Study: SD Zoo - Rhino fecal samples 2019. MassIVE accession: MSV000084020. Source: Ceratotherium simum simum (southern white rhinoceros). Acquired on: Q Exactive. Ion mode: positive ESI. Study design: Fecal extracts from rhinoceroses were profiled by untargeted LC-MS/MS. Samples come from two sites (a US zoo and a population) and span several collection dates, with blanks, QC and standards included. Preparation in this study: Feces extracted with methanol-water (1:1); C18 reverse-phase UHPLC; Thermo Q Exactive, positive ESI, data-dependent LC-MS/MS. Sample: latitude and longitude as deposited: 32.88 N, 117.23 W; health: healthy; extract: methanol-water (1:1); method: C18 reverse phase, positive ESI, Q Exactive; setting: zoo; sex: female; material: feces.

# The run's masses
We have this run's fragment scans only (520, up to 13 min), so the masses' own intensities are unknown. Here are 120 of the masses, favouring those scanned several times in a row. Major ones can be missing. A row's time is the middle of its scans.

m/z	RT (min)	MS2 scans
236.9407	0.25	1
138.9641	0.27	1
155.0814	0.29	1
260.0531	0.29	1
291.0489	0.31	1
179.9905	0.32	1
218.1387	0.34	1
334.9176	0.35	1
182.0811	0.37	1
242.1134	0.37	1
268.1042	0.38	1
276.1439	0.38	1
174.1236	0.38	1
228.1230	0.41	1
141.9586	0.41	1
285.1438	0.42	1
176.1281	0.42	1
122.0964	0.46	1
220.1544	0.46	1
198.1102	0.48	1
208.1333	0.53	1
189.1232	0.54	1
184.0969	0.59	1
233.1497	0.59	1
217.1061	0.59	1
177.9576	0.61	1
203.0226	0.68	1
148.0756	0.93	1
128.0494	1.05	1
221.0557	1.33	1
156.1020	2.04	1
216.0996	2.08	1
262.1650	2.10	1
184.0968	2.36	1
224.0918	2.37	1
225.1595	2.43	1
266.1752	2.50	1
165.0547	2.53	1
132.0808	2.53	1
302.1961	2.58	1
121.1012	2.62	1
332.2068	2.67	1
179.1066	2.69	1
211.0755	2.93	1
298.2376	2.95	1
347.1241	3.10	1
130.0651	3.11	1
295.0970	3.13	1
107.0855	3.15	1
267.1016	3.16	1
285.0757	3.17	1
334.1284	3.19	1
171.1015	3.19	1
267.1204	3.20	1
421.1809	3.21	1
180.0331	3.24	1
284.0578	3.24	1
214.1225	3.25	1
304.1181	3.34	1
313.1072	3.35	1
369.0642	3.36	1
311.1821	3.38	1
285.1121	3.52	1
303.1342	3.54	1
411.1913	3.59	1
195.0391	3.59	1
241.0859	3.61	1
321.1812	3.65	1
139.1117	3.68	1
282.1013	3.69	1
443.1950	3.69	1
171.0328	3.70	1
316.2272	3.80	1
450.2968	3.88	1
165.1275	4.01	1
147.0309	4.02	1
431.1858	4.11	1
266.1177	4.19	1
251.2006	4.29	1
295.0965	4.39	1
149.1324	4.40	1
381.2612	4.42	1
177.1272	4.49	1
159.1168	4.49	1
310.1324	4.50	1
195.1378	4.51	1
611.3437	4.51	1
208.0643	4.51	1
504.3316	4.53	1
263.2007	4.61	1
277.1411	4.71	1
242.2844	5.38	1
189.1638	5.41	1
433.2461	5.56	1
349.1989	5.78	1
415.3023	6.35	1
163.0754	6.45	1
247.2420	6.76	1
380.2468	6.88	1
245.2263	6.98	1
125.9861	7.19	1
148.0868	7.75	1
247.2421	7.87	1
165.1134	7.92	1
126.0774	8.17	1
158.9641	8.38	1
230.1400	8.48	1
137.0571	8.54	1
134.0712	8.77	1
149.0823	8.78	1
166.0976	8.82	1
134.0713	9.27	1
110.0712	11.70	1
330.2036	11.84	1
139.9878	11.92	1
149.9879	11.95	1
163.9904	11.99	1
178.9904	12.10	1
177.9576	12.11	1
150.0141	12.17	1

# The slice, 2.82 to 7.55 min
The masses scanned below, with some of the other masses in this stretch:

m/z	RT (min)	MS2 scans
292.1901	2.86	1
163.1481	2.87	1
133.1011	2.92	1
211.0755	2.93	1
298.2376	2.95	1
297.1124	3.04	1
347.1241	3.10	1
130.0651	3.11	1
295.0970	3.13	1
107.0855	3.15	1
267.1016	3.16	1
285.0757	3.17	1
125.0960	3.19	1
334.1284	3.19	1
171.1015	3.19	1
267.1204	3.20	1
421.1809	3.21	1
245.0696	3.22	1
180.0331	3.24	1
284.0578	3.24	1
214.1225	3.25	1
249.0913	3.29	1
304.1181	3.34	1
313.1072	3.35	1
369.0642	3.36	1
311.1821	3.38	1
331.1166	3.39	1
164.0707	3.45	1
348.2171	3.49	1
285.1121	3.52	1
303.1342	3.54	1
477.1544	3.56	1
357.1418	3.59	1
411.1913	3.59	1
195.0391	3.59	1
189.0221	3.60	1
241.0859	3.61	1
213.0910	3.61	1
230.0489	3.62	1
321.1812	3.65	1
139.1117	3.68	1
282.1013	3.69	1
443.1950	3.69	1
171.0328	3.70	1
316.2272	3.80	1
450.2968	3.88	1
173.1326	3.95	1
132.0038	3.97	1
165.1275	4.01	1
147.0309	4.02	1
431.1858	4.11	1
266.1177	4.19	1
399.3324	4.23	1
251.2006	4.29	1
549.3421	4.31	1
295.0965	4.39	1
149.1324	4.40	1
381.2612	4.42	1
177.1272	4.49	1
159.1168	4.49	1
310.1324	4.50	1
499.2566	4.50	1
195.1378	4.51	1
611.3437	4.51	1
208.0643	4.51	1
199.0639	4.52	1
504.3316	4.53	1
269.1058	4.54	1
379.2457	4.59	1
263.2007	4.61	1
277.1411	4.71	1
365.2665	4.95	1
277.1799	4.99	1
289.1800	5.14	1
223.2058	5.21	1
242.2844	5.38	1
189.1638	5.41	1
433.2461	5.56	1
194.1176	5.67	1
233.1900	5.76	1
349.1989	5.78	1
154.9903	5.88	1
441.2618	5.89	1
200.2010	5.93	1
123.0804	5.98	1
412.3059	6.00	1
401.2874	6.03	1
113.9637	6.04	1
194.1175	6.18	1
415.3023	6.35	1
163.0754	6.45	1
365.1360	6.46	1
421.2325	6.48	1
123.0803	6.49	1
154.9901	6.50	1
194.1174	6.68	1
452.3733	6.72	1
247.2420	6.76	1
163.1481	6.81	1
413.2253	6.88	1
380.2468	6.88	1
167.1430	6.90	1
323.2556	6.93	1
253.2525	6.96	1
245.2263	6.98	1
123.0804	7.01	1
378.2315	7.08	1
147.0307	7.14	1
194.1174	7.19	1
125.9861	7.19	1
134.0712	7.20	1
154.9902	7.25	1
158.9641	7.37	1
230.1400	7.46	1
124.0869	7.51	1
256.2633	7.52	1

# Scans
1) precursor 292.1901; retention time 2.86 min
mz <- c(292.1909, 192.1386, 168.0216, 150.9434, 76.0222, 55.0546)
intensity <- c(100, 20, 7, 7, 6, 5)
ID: Best ion formula, uncertain: C17H26NO3+. Estimated probability 0.57.
Fragment ions:
55.0546 C4H7+
192.1386 C12H18NO+ (C5H8O2 lost)
292.1909 C17H26NO3+ (precursor)

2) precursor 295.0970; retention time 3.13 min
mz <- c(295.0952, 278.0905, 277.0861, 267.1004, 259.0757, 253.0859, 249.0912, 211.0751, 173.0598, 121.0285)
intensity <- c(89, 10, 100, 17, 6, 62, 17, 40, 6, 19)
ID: Composition C18H15O4+; not identified further. Estimated probability 1.00.
Fragment ions:
121.0285 C7H5O2+ (C11H10O2 lost)
173.0598 C11H9O2+ (C7H6O2 lost)
211.0751 C14H11O2+ (C4H4O2 lost)
249.0912 C17H13O2+ (CH2O2 lost)
253.0859 C16H13O3+ (C2H2O lost)
259.0757 C18H11O2+ (2 H2O lost)
277.0861 C18H13O3+ (H2O lost)
295.0952 C18H15O4+ (precursor)

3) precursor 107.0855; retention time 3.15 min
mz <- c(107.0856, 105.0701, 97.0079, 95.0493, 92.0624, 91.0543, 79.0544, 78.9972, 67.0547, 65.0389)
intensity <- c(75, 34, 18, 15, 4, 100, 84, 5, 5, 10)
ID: Composition C8H11+; not identified further. Estimated probability 1.00.
Fragment ions:
65.0389 C5H5+ (C3H6 lost)
67.0547 C5H7+ (C3H4 lost)
79.0544 C6H7+ (C2H4 lost)
91.0543 C7H7+ (CH4 lost)
107.0856 C8H11+ (precursor)

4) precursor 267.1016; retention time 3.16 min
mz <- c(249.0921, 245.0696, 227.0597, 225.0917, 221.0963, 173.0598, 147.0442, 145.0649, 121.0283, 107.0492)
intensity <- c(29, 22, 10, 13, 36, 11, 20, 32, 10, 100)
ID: Composition C17H15O3+; not identified further. Estimated probability 1.00.
Fragment ions:
107.0492 C7H7O+ (C10H8O2 lost)
121.0283 C7H5O2+ (C10H10O lost)
145.0649 C10H9O+ (C7H6O2 lost)
147.0442 C9H7O2+ (C8H8O lost)
173.0598 C11H9O2+ (C6H6O lost)
221.0963 C16H13O+ (CH2O2 lost)
225.0917 C15H13O2+ (C2H2O lost)

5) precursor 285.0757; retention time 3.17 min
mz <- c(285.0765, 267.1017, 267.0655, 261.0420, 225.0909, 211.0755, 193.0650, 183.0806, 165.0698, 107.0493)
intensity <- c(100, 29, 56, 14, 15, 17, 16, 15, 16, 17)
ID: Composition C16H13O5+; not identified further. Estimated probability 1.00.
Fragment ions:
107.0493 C7H7O+ (C9H6O4 lost)
165.0698 C13H9+ (C3H4O5 lost)
183.0806 C13H11O+ (C3H2O4 lost)
193.0650 C14H9O+ (C2H4O4 lost)
211.0755 C14H11O2+ (C2H2O3 lost)
267.0655 C16H11O4+ (H2O lost)
285.0765 C16H13O5+ (precursor)
Structure candidates for C16H12O5 [M+H]+, most likely first:
brazilein, O=C1C=C2CC3(O)COc4cc(O)ccc4C3=C2C=C1O: 0.15
other: 0.85

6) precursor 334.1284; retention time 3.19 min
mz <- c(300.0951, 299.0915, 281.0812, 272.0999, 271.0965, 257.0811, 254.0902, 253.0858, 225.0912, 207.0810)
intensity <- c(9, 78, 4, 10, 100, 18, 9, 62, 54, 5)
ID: Composition C17H20NO6+; not identified further. Estimated probability 1.00.
Fragment ions:
207.0810 C15H11O+
225.0912 C15H13O2+ (C2H7NO4 lost)
253.0858 C16H13O3+
257.0811 C15H13O4+ (C2H7NO2 lost)
271.0965 C16H15O4+ (CH5NO2 lost)
281.0812 C17H13O4+ (2 H2O + NH3 lost)
299.0915 C17H15O5+ (H2O + NH3 lost)

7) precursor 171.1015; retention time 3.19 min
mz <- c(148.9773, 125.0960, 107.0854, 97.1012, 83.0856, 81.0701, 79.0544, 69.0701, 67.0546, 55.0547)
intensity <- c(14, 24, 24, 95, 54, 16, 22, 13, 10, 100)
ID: Composition C9H15O3+; not identified further. Estimated probability 1.00. Likely class: Lactones.
Fragment ions:
55.0547 C4H7+ (C5H8O3 lost)
67.0546 C5H7+ (C4H8O3 lost)
69.0701 C5H9+ (C4H6O3 lost)
79.0544 C6H7+ (C3H8O3 lost)
81.0701 C6H9+ (C3H6O3 lost)
83.0856 C6H11+ (C3H4O3 lost)
97.1012 C7H13+ (C2H2O3 lost)
107.0854 C8H11+ (CH2O2 + H2O lost)
125.0960 C8H13O+ (CH2O2 lost)

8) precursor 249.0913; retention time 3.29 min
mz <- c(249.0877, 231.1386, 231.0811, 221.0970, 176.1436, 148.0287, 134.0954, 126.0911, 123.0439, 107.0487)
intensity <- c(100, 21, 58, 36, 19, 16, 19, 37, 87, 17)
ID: Composition C17H13O2+; not identified further. Estimated probability 0.94.
Fragment ions:
107.0487 C7H7O+ (C10H6O lost)
123.0439 C7H7O2+ (C10H6 lost)
221.0970 C16H13O+ (CO lost)
231.0811 C17H11O+ (H2O lost)

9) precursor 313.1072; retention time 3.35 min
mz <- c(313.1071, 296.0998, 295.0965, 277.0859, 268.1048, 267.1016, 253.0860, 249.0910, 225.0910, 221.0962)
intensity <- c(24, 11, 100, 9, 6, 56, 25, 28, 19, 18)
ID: Ion C18H17O5+, likely [M+H]+ of C18H16O5; structure open. Estimated probability 0.90.
Fragment ions:
221.0962 C16H13O+ (C2H4O4 lost)
225.0910 C15H13O2+ (C3H4O3 lost)
249.0910 C17H13O2+ (CH2O2 + H2O lost)
253.0860 C16H13O3+ (C2H4O2 lost)
267.1016 C17H15O3+ (CH2O2 lost)
277.0859 C18H13O3+ (2 H2O lost)
295.0965 C18H15O4+ (H2O lost)
313.1071 C18H17O5+ (precursor)

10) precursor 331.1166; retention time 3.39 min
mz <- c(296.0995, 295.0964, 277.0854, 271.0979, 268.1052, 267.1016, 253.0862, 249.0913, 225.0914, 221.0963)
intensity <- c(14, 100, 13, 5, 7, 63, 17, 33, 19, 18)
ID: Ion C18H19O6+, likely [M+H]+ of C18H18O6; structure open. Estimated probability 0.91.
Fragment ions:
221.0963 C16H13O+ (C2H6O5 lost)
225.0914 C15H13O2+ (C3H6O4 lost)
249.0913 C17H13O2+
253.0862 C16H13O3+ (C2H6O3 lost)
267.1016 C17H15O3+ (CH2O2 + H2O lost)
277.0854 C18H13O3+ (3 H2O lost)
295.0964 C18H15O4+ (2 H2O lost)
Structure candidates for C18H18O6 [M+H]+, most likely first:
O=C(O)CCc1ccc(O)c(-c2cc(CCC(=O)O)ccc2O)c1: 0.26
O=C(O)CCc1ccc(Oc2cc(CCC(=O)O)ccc2O)cc1: 0.08
other: 0.66

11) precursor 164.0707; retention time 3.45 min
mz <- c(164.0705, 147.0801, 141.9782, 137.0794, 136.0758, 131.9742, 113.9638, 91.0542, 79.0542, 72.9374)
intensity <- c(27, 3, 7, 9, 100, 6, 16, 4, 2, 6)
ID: Composition C9H10NO2+; not identified further. Estimated probability 0.98.
Fragment ions:
136.0758 C8H10NO+ (CO lost)
164.0705 C9H10NO2+ (precursor)
Structure candidates for C9H11NO3 [M+H-H2O]+, most likely first:
Tyrosine, NC(Cc1ccc(O)cc1)C(=O)O: 0.15
2-(2-imino-6-oxocyclohexylidene)propanoic acid, CC(C(=O)O)=C1C(=N)CCCC1=O: 0.05
CC(=O)c1c(CO)cnc(C)c1O: 0.04
3-Hydroxyphenylalanine, NC(Cc1cccc(O)c1)C(=O)O: 0.03
other: 0.73

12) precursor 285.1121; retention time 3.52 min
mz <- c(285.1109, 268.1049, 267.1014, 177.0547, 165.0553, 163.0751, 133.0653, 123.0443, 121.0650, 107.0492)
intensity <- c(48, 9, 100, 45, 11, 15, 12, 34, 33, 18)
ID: Ion C17H17O4+, likely [M+H]+ of C17H16O4; structure open. Estimated probability 0.90.
Fragment ions:
107.0492 C7H7O+ (C10H10O3 lost)
121.0650 C8H9O+ (C9H8O3 lost)
123.0443 C7H7O2+ (C10H10O2 lost)
133.0653 C9H9O+ (C8H8O3 lost)
163.0751 C10H11O2+ (C7H6O2 lost)
165.0553 C9H9O3+ (C8H8O lost)
177.0547 C10H9O3+ (C7H8O lost)
267.1014 C17H15O3+ (H2O lost)
285.1109 C17H17O4+ (precursor)

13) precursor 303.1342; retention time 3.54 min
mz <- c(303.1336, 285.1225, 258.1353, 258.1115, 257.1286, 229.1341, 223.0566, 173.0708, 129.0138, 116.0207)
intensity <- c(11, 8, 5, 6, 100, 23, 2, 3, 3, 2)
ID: Ion C16H19N2O4+, likely [M+H]+ of C16H18N2O4; structure open. Estimated probability 0.90.
Fragment ions:
229.1341 C14H17N2O+ (C2H2O3 lost)
257.1286 C15H17N2O2+ (CH2O2 lost)
285.1225 C16H17N2O3+ (H2O lost)
303.1336 C16H19N2O4+ (precursor)
Structure candidates for C16H18N2O4 [M+H]+, most likely first:
C=CC1=C(C)C(=CC2=C(C)C(CCC(=O)O)C(=O)N2)NC1=O: 0.10
CCC1=C(C)C(=O)NC1=CC1=NC(=O)C(CCC(=O)O)=C1C (in silico): 0.07
other: 0.83

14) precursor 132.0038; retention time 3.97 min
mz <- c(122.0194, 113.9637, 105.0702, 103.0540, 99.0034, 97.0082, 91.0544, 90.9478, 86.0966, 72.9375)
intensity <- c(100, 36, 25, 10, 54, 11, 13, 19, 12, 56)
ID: No formula scored well. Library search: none.

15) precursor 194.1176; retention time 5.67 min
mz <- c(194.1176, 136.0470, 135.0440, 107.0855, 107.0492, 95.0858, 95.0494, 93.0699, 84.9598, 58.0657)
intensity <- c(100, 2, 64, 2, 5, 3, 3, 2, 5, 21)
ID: Tentatively (4-carboxyphenyl)methyl-trimethylazanium, C[N+](C)(C)Cc1ccc(C(=O)O)cc1 (C11H16NO2, [M]+). Estimated probability 0.56.
Fragment ions:
58.0657 C3H8N+ (C8H8O2 lost)
95.0494 C6H7O+ (C5H9NO lost)
95.0858 C7H11+ (C4H5NO2 lost)
107.0492 C7H7O+ (C4H9NO lost)
135.0440 C8H7O2+ (C3H9N lost)
194.1176 C11H16NO2+ (precursor)
Structure candidates for C11H16NO2 [M]+, most likely first:
(4-carboxyphenyl)methyl-trimethylazanium, C[N+](C)(C)Cc1ccc(C(=O)O)cc1: 0.56
(3-carboxyphenyl)methyl-trimethylazanium, C[N+](C)(C)Cc1cccc(C(=O)O)c1: 0.06
other: 0.38

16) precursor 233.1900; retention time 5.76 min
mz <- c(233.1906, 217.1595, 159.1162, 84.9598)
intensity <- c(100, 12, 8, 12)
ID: Best ion formula, uncertain: C16H25O+. Estimated probability 0.81.
Fragment ions:
159.1162 C12H15+ (C4H10O lost)
217.1595 C15H21O+ (CH4 lost)
233.1906 C16H25O+ (precursor)
Structure candidates for C16H24O [M+H]+, most likely first:
1,1,3,3-tetramethyl-6-propan-2-yl-2H-inden-5-ol, CC(C)c1cc2c(cc1O)C(C)(C)CC2(C)C: 0.12
CC(C)(C)OC1CC2CC1C1C3C=CC(C3)C21: 0.03
other: 0.85

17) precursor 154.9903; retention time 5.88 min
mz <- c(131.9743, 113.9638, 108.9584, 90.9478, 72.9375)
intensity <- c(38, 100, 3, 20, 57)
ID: Likely inorganic or metal-containing ion. Estimated probability 0.80.

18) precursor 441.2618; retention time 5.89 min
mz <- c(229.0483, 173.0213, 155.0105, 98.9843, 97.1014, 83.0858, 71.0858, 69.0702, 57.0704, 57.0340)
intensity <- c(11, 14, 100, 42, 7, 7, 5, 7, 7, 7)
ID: A weak lead: LPG O-14:1, C20H41O8P, [M+H]+. Estimated probability 0.64.
Fragment ions:
57.0340 C3H5O+
57.0704 C4H9+
69.0702 C5H9+
71.0858 C5H11+
83.0858 C6H11+
97.1014 C7H13+
98.9843 H4O4P+
155.0105 C3H8O5P+
173.0213 C3H10O6P+

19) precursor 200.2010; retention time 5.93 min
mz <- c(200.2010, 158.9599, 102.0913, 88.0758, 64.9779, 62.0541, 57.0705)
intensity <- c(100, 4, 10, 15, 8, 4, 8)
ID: [M+H]+ of C12H25NO; probably Dodecanamide, CCCCCCCCCCCC(N)=O or a near isomer. Estimated probability 0.78.
Fragment ions:
57.0705 C4H9+ (C8H17NO lost)
88.0758 C4H10NO+ (C8H16 lost)
102.0913 C5H12NO+ (C7H14 lost)
200.2010 C12H26NO+ (precursor)

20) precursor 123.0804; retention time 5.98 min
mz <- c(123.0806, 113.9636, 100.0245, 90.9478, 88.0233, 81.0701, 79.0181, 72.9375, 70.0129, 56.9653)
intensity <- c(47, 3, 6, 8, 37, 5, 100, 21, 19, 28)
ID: Ion C8H11O+, likely [M+H]+ of C8H10O; structure open.

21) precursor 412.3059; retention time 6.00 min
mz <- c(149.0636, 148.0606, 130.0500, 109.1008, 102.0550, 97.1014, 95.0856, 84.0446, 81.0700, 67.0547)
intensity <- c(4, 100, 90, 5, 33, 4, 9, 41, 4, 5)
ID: A weak lead: FA 18:1 amide of glutamic acid, C23H41NO5, [M+H]+. Estimated probability 0.52.
Fragment ions:
67.0547 C5H7+
84.0446 C4H6NO+
95.0856 C7H11+
102.0550 C4H8NO2+
109.1008 C8H13+
130.0500 C5H8NO3+
148.0606 C5H10NO4+

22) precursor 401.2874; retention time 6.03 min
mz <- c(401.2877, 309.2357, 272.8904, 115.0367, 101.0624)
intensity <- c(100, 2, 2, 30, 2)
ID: Ion C20H42NaO6+, likely [M+Na]+ of C20H42O6; structure open. This scan alone may not settle the call. Estimated probability 0.80.
Fragment ions:
115.0367 C3H8NaO3+
401.2877 C20H42NaO6+ (precursor)

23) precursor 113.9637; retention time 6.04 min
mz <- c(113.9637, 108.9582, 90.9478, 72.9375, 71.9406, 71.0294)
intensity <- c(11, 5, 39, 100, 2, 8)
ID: Probably not a sample metabolite as such: iron adduct ion, FeC2H4NO+. Estimated probability 0.97.

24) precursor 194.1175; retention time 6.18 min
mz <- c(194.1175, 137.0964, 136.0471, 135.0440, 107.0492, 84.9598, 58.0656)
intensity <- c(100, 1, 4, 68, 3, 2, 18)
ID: Tentatively (4-carboxyphenyl)methyl-trimethylazanium, C[N+](C)(C)Cc1ccc(C(=O)O)cc1 (C11H16NO2, [M]+). Estimated probability 0.57.
Fragment ions:
58.0656 C3H8N+ (C8H8O2 lost)
107.0492 C7H7O+ (C4H9NO lost)
135.0440 C8H7O2+ (C3H9N lost)
194.1175 C11H16NO2+ (precursor)
Structure candidates for C11H16NO2 [M]+, most likely first:
(4-carboxyphenyl)methyl-trimethylazanium, C[N+](C)(C)Cc1ccc(C(=O)O)cc1: 0.57
(3-carboxyphenyl)methyl-trimethylazanium, C[N+](C)(C)Cc1cccc(C(=O)O)c1: 0.06
other: 0.37

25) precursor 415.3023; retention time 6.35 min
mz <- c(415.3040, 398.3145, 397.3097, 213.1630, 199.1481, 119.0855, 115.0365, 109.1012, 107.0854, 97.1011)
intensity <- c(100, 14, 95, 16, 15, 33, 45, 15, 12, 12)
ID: Small ions: 119.0855 C9H11+, 109.1012 C8H13+, 107.0854 C8H11+, 97.1011 C7H13+. No formula scored well. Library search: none.

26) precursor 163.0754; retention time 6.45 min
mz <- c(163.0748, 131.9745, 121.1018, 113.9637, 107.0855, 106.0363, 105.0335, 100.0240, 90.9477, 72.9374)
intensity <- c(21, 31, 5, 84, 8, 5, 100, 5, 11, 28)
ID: Composition C10H11O2+; not identified further. Much of the strong signal is not assigned to this ion.

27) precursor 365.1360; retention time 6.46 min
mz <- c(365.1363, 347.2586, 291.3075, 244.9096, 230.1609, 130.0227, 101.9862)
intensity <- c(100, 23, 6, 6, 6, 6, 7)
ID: Best ion formula, uncertain: C20H22NaO5+. This scan alone may not settle the call.

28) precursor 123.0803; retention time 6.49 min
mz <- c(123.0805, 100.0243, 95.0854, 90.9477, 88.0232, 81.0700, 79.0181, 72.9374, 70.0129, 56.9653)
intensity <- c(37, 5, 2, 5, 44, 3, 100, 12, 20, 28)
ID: Ion C8H11O+, likely [M+H]+ of C8H10O; structure open.

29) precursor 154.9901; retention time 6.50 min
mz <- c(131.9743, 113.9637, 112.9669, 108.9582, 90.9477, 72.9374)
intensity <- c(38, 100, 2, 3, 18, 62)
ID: Likely inorganic or metal-containing ion. Estimated probability 0.80.

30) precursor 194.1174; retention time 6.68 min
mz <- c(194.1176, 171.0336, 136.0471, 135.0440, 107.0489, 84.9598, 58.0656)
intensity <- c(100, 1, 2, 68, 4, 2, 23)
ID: Tentatively (4-carboxyphenyl)methyl-trimethylazanium, C[N+](C)(C)Cc1ccc(C(=O)O)cc1 (C11H16NO2, [M]+). Estimated probability 0.58.
Fragment ions:
58.0656 C3H8N+ (C8H8O2 lost)
107.0489 C7H7O+ (C4H9NO lost)
135.0440 C8H7O2+ (C3H9N lost)
194.1176 C11H16NO2+ (precursor)
Structure candidates for C11H16NO2 [M]+, most likely first:
(4-carboxyphenyl)methyl-trimethylazanium, C[N+](C)(C)Cc1ccc(C(=O)O)cc1: 0.58
(3-carboxyphenyl)methyl-trimethylazanium, C[N+](C)(C)Cc1cccc(C(=O)O)c1: 0.06
other: 0.36

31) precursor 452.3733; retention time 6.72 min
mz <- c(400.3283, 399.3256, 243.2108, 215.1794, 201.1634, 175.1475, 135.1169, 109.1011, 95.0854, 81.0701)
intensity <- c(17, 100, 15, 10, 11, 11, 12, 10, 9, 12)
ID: Ion C27H50NO4+, likely [M+NH4]+ of C27H46O4; structure open. Estimated probability 0.88. Likely class: Steroids and steroid derivatives.
Fragment ions:
81.0701 C6H9+
95.0854 C7H11+
109.1011 C8H13+
135.1169 C10H15+
175.1475 C13H19+
201.1634 C15H21+
215.1794 C16H23+
243.2108 C18H27+
399.3256 C27H43O2+ (2 H2O + NH3 lost)
Structure candidates for C27H46O4 [M+NH4]+, most likely first:
3beta,12alpha-Dihydroxy-5beta-cholestan-26-oic acid, CC(CCCC(C)C1CCC2C3CCC4CC(O)CCC4(C)C3CC(O)C12C)C(=O)O: 0.15
3beta,7beta-Dihydroxy-5beta-cholestan-26-oic acid, CC(CCCC(C)C1CCC2C3C(O)CC4CC(O)CCC4(C)C3CCC12C)C(=O)O: 0.12
other: 0.73

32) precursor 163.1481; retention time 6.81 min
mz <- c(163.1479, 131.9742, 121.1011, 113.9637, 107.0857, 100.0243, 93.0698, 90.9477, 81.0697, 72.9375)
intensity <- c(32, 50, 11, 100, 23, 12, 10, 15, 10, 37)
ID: Composition C12H19+; not identified further. This scan alone may not settle the call. Much of the strong signal is not assigned to this ion.

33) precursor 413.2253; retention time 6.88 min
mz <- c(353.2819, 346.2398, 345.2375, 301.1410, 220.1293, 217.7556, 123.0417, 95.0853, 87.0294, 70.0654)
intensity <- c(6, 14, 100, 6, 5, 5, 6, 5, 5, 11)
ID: Small ions: 95.0853 C7H11+, 70.0654 C4H8N+. No formula scored well. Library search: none.

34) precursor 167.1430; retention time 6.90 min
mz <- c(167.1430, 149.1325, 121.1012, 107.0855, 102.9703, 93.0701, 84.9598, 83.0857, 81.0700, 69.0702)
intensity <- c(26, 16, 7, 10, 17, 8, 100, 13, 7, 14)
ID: Composition C11H19O+; not identified further. Much of the strong signal is not assigned to this ion.

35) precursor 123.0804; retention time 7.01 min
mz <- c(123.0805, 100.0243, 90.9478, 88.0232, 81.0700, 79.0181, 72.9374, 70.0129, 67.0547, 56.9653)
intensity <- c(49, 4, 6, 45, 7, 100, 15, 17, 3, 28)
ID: Ion C8H11O+, likely [M+H]+ of C8H10O; structure open.

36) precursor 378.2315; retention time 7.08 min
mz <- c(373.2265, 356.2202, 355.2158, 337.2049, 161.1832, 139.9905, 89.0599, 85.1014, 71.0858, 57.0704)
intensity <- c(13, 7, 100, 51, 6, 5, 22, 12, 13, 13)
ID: Small ions: 89.0599 C4H9O2+, 85.1014 C6H13+, 71.0858 C5H11+, 57.0704 C4H9+. Commonly read as 89.0599 (polyethylene glycol unit), though other structures fit. No formula scored well. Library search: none.

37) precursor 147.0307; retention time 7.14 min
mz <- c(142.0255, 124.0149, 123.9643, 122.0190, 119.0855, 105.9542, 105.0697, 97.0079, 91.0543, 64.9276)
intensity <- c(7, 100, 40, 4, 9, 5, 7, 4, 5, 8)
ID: No formula scored well. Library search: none.

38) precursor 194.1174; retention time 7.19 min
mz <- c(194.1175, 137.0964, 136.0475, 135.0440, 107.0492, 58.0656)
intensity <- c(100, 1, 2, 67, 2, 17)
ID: Tentatively (4-carboxyphenyl)methyl-trimethylazanium, C[N+](C)(C)Cc1ccc(C(=O)O)cc1 (C11H16NO2, [M]+). Estimated probability 0.58.
Fragment ions:
58.0656 C3H8N+ (C8H8O2 lost)
135.0440 C8H7O2+ (C3H9N lost)
194.1175 C11H16NO2+ (precursor)
Structure candidates for C11H16NO2 [M]+, most likely first:
(4-carboxyphenyl)methyl-trimethylazanium, C[N+](C)(C)Cc1ccc(C(=O)O)cc1: 0.58
(3-carboxyphenyl)methyl-trimethylazanium, C[N+](C)(C)Cc1cccc(C(=O)O)c1: 0.06
other: 0.36

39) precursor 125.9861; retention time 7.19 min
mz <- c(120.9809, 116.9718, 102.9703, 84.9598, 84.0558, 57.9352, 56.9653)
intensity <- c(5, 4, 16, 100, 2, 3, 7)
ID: Probably not a sample metabolite as such: calcium adduct ion, CaC3H4NO2+. Estimated probability 0.65.

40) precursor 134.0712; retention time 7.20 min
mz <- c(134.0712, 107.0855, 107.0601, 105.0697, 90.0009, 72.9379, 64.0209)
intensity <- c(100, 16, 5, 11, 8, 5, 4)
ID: Best ion formula, uncertain: C7H8N3+. This scan alone may not settle the call.

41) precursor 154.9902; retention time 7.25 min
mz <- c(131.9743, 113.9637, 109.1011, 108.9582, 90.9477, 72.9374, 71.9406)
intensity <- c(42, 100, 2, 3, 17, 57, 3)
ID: Likely inorganic or metal-containing ion. Estimated probability 0.80.

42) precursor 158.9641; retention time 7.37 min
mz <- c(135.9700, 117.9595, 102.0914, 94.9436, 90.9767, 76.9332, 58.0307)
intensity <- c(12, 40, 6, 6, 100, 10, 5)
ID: Likely salt cluster ion. Estimated probability 0.80.

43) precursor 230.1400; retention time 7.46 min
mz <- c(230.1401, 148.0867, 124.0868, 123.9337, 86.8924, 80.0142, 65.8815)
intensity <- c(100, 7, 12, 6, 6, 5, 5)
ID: Composition C12H16N5+; not identified further. This scan alone may not settle the call.

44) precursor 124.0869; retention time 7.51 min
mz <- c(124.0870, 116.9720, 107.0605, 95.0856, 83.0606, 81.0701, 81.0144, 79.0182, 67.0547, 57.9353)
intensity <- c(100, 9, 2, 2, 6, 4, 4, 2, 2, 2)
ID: Composition C6H10N3+; not identified further.

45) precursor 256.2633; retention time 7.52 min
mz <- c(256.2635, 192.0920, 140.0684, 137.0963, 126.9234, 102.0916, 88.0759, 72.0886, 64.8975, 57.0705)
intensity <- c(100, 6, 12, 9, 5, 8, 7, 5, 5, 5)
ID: Ion C16H34NO+, likely [M+H]+ of C16H33NO; structure open.

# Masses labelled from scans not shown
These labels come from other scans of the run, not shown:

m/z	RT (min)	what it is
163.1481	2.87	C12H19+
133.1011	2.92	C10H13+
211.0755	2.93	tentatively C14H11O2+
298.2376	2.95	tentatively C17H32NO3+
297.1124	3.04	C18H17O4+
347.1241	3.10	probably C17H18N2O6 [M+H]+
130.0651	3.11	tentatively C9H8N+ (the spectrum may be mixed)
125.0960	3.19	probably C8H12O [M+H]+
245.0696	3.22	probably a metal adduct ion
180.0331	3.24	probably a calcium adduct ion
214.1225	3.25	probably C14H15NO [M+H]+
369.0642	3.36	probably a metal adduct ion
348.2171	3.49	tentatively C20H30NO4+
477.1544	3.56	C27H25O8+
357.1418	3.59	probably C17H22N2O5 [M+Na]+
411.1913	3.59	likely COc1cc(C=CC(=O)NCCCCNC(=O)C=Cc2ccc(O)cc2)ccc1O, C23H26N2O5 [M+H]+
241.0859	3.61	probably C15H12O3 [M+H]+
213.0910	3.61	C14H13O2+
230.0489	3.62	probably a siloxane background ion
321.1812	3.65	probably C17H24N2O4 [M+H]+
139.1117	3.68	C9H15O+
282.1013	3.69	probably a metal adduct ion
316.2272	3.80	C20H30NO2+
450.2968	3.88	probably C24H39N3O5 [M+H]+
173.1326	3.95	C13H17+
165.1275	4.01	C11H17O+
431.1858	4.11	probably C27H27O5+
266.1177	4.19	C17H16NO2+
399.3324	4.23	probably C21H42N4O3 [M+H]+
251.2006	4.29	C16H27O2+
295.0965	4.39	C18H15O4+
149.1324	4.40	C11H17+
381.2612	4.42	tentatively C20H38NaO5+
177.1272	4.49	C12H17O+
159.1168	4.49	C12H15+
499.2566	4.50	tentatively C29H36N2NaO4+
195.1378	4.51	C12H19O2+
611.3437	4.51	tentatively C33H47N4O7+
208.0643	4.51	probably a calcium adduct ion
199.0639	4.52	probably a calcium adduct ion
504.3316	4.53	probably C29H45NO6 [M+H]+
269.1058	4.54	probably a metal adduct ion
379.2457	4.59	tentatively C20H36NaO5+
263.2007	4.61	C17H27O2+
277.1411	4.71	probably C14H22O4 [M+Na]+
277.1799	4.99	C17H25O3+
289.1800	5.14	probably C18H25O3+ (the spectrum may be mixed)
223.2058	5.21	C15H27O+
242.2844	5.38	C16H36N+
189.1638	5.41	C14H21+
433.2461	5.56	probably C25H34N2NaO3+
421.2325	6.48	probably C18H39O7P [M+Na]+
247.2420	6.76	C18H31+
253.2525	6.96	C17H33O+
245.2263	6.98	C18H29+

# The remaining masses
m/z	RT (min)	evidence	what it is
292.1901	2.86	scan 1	tentatively C17H26NO3+
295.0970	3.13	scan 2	C18H15O4+
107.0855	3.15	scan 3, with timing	probably [M+H-H2O]+ of the molecule that gives 125.0960 (C8H12O)
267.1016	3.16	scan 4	C17H15O3+
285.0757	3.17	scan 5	C16H13O5+
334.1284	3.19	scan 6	C17H20NO6+
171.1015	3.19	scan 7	C9H15O3+
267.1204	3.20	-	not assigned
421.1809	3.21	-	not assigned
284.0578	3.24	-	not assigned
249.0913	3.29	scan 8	C17H13O2+
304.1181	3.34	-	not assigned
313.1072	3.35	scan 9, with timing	probably [M+H-H2O]+ of the molecule that gives 331.1166 (C18H18O6)
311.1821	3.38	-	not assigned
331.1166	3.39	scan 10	probably C18H18O6 [M+H]+
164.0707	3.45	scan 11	C9H10NO2+
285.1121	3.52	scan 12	probably C17H16O4 [M+H]+
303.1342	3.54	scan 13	probably C16H18N2O4 [M+H]+
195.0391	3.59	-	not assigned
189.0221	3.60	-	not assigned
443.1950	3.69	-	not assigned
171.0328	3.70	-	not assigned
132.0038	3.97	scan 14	not assigned
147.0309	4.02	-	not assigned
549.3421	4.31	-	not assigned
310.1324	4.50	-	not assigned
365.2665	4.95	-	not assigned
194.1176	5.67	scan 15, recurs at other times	tentatively (4-carboxyphenyl)methyl-trimethylazanium, C11H16NO2 [M]+, usually a lab contaminant (perhaps background, or a peak's tail)
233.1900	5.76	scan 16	tentatively C16H25O+
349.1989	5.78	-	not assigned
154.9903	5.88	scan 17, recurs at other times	probably an inorganic or metal-containing ion (perhaps background, or a peak's tail)
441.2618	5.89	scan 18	tentatively LPG O-14:1, C20H41O8P [M+H]+
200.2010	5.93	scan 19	likely Dodecanamide or an isomer, C12H25NO [M+H]+, usually a lab contaminant
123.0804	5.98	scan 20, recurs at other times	probably C8H10O [M+H]+ (perhaps background, or a peak's tail)
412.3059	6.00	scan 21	tentatively FA 18:1 amide of glutamic acid, C23H41NO5 [M+H]+
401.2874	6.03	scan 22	probably C20H42O6 [M+Na]+
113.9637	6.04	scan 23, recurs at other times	probably an iron adduct ion (perhaps background, or a peak's tail)
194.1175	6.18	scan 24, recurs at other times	tentatively (4-carboxyphenyl)methyl-trimethylazanium, C11H16NO2 [M]+, usually a lab contaminant (perhaps background, or a peak's tail)
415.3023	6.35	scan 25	not assigned
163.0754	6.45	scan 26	probably C10H11O2+ (the spectrum may be mixed)
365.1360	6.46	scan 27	tentatively C20H22NaO5+
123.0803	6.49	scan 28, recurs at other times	probably C8H10O [M+H]+ (perhaps background, or a peak's tail)
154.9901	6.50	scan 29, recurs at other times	probably an inorganic or metal-containing ion (perhaps background, or a peak's tail)
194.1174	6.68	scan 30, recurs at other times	tentatively (4-carboxyphenyl)methyl-trimethylazanium, C11H16NO2 [M]+, usually a lab contaminant (perhaps background, or a peak's tail)
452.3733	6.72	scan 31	probably C27H46O4 [M+NH4]+
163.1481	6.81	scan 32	probably C12H19+ (the spectrum may be mixed)
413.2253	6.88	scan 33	not assigned
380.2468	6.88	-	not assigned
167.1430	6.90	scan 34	probably C11H19O+ (the spectrum may be mixed)
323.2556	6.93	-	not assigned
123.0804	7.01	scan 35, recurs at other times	probably C8H10O [M+H]+ (perhaps background, or a peak's tail)
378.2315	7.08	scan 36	not assigned
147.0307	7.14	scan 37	not assigned
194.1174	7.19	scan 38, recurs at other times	tentatively (4-carboxyphenyl)methyl-trimethylazanium, C11H16NO2 [M]+, usually a lab contaminant (perhaps background, or a peak's tail)
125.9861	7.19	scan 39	probably a calcium adduct ion
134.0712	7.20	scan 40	tentatively C7H8N3+
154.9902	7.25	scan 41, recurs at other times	probably an inorganic or metal-containing ion (perhaps background, or a peak's tail)
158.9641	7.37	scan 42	probably a salt cluster ion
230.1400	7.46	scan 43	probably C12H16N5+
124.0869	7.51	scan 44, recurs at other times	probably C6H10N3+ (perhaps background, or a peak's tail)
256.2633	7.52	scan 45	probably C16H33NO [M+H]+

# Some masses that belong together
- At 3.19 min, 2 masses probably come from one molecule, C8H12O: 125.0960 [M+H]+ and 107.0855 [M+H-H2O]+.
- At 3.39 min, 2 masses probably come from one molecule, C18H18O6: 331.1166 [M+H]+ and 313.1072 [M+H-H2O]+.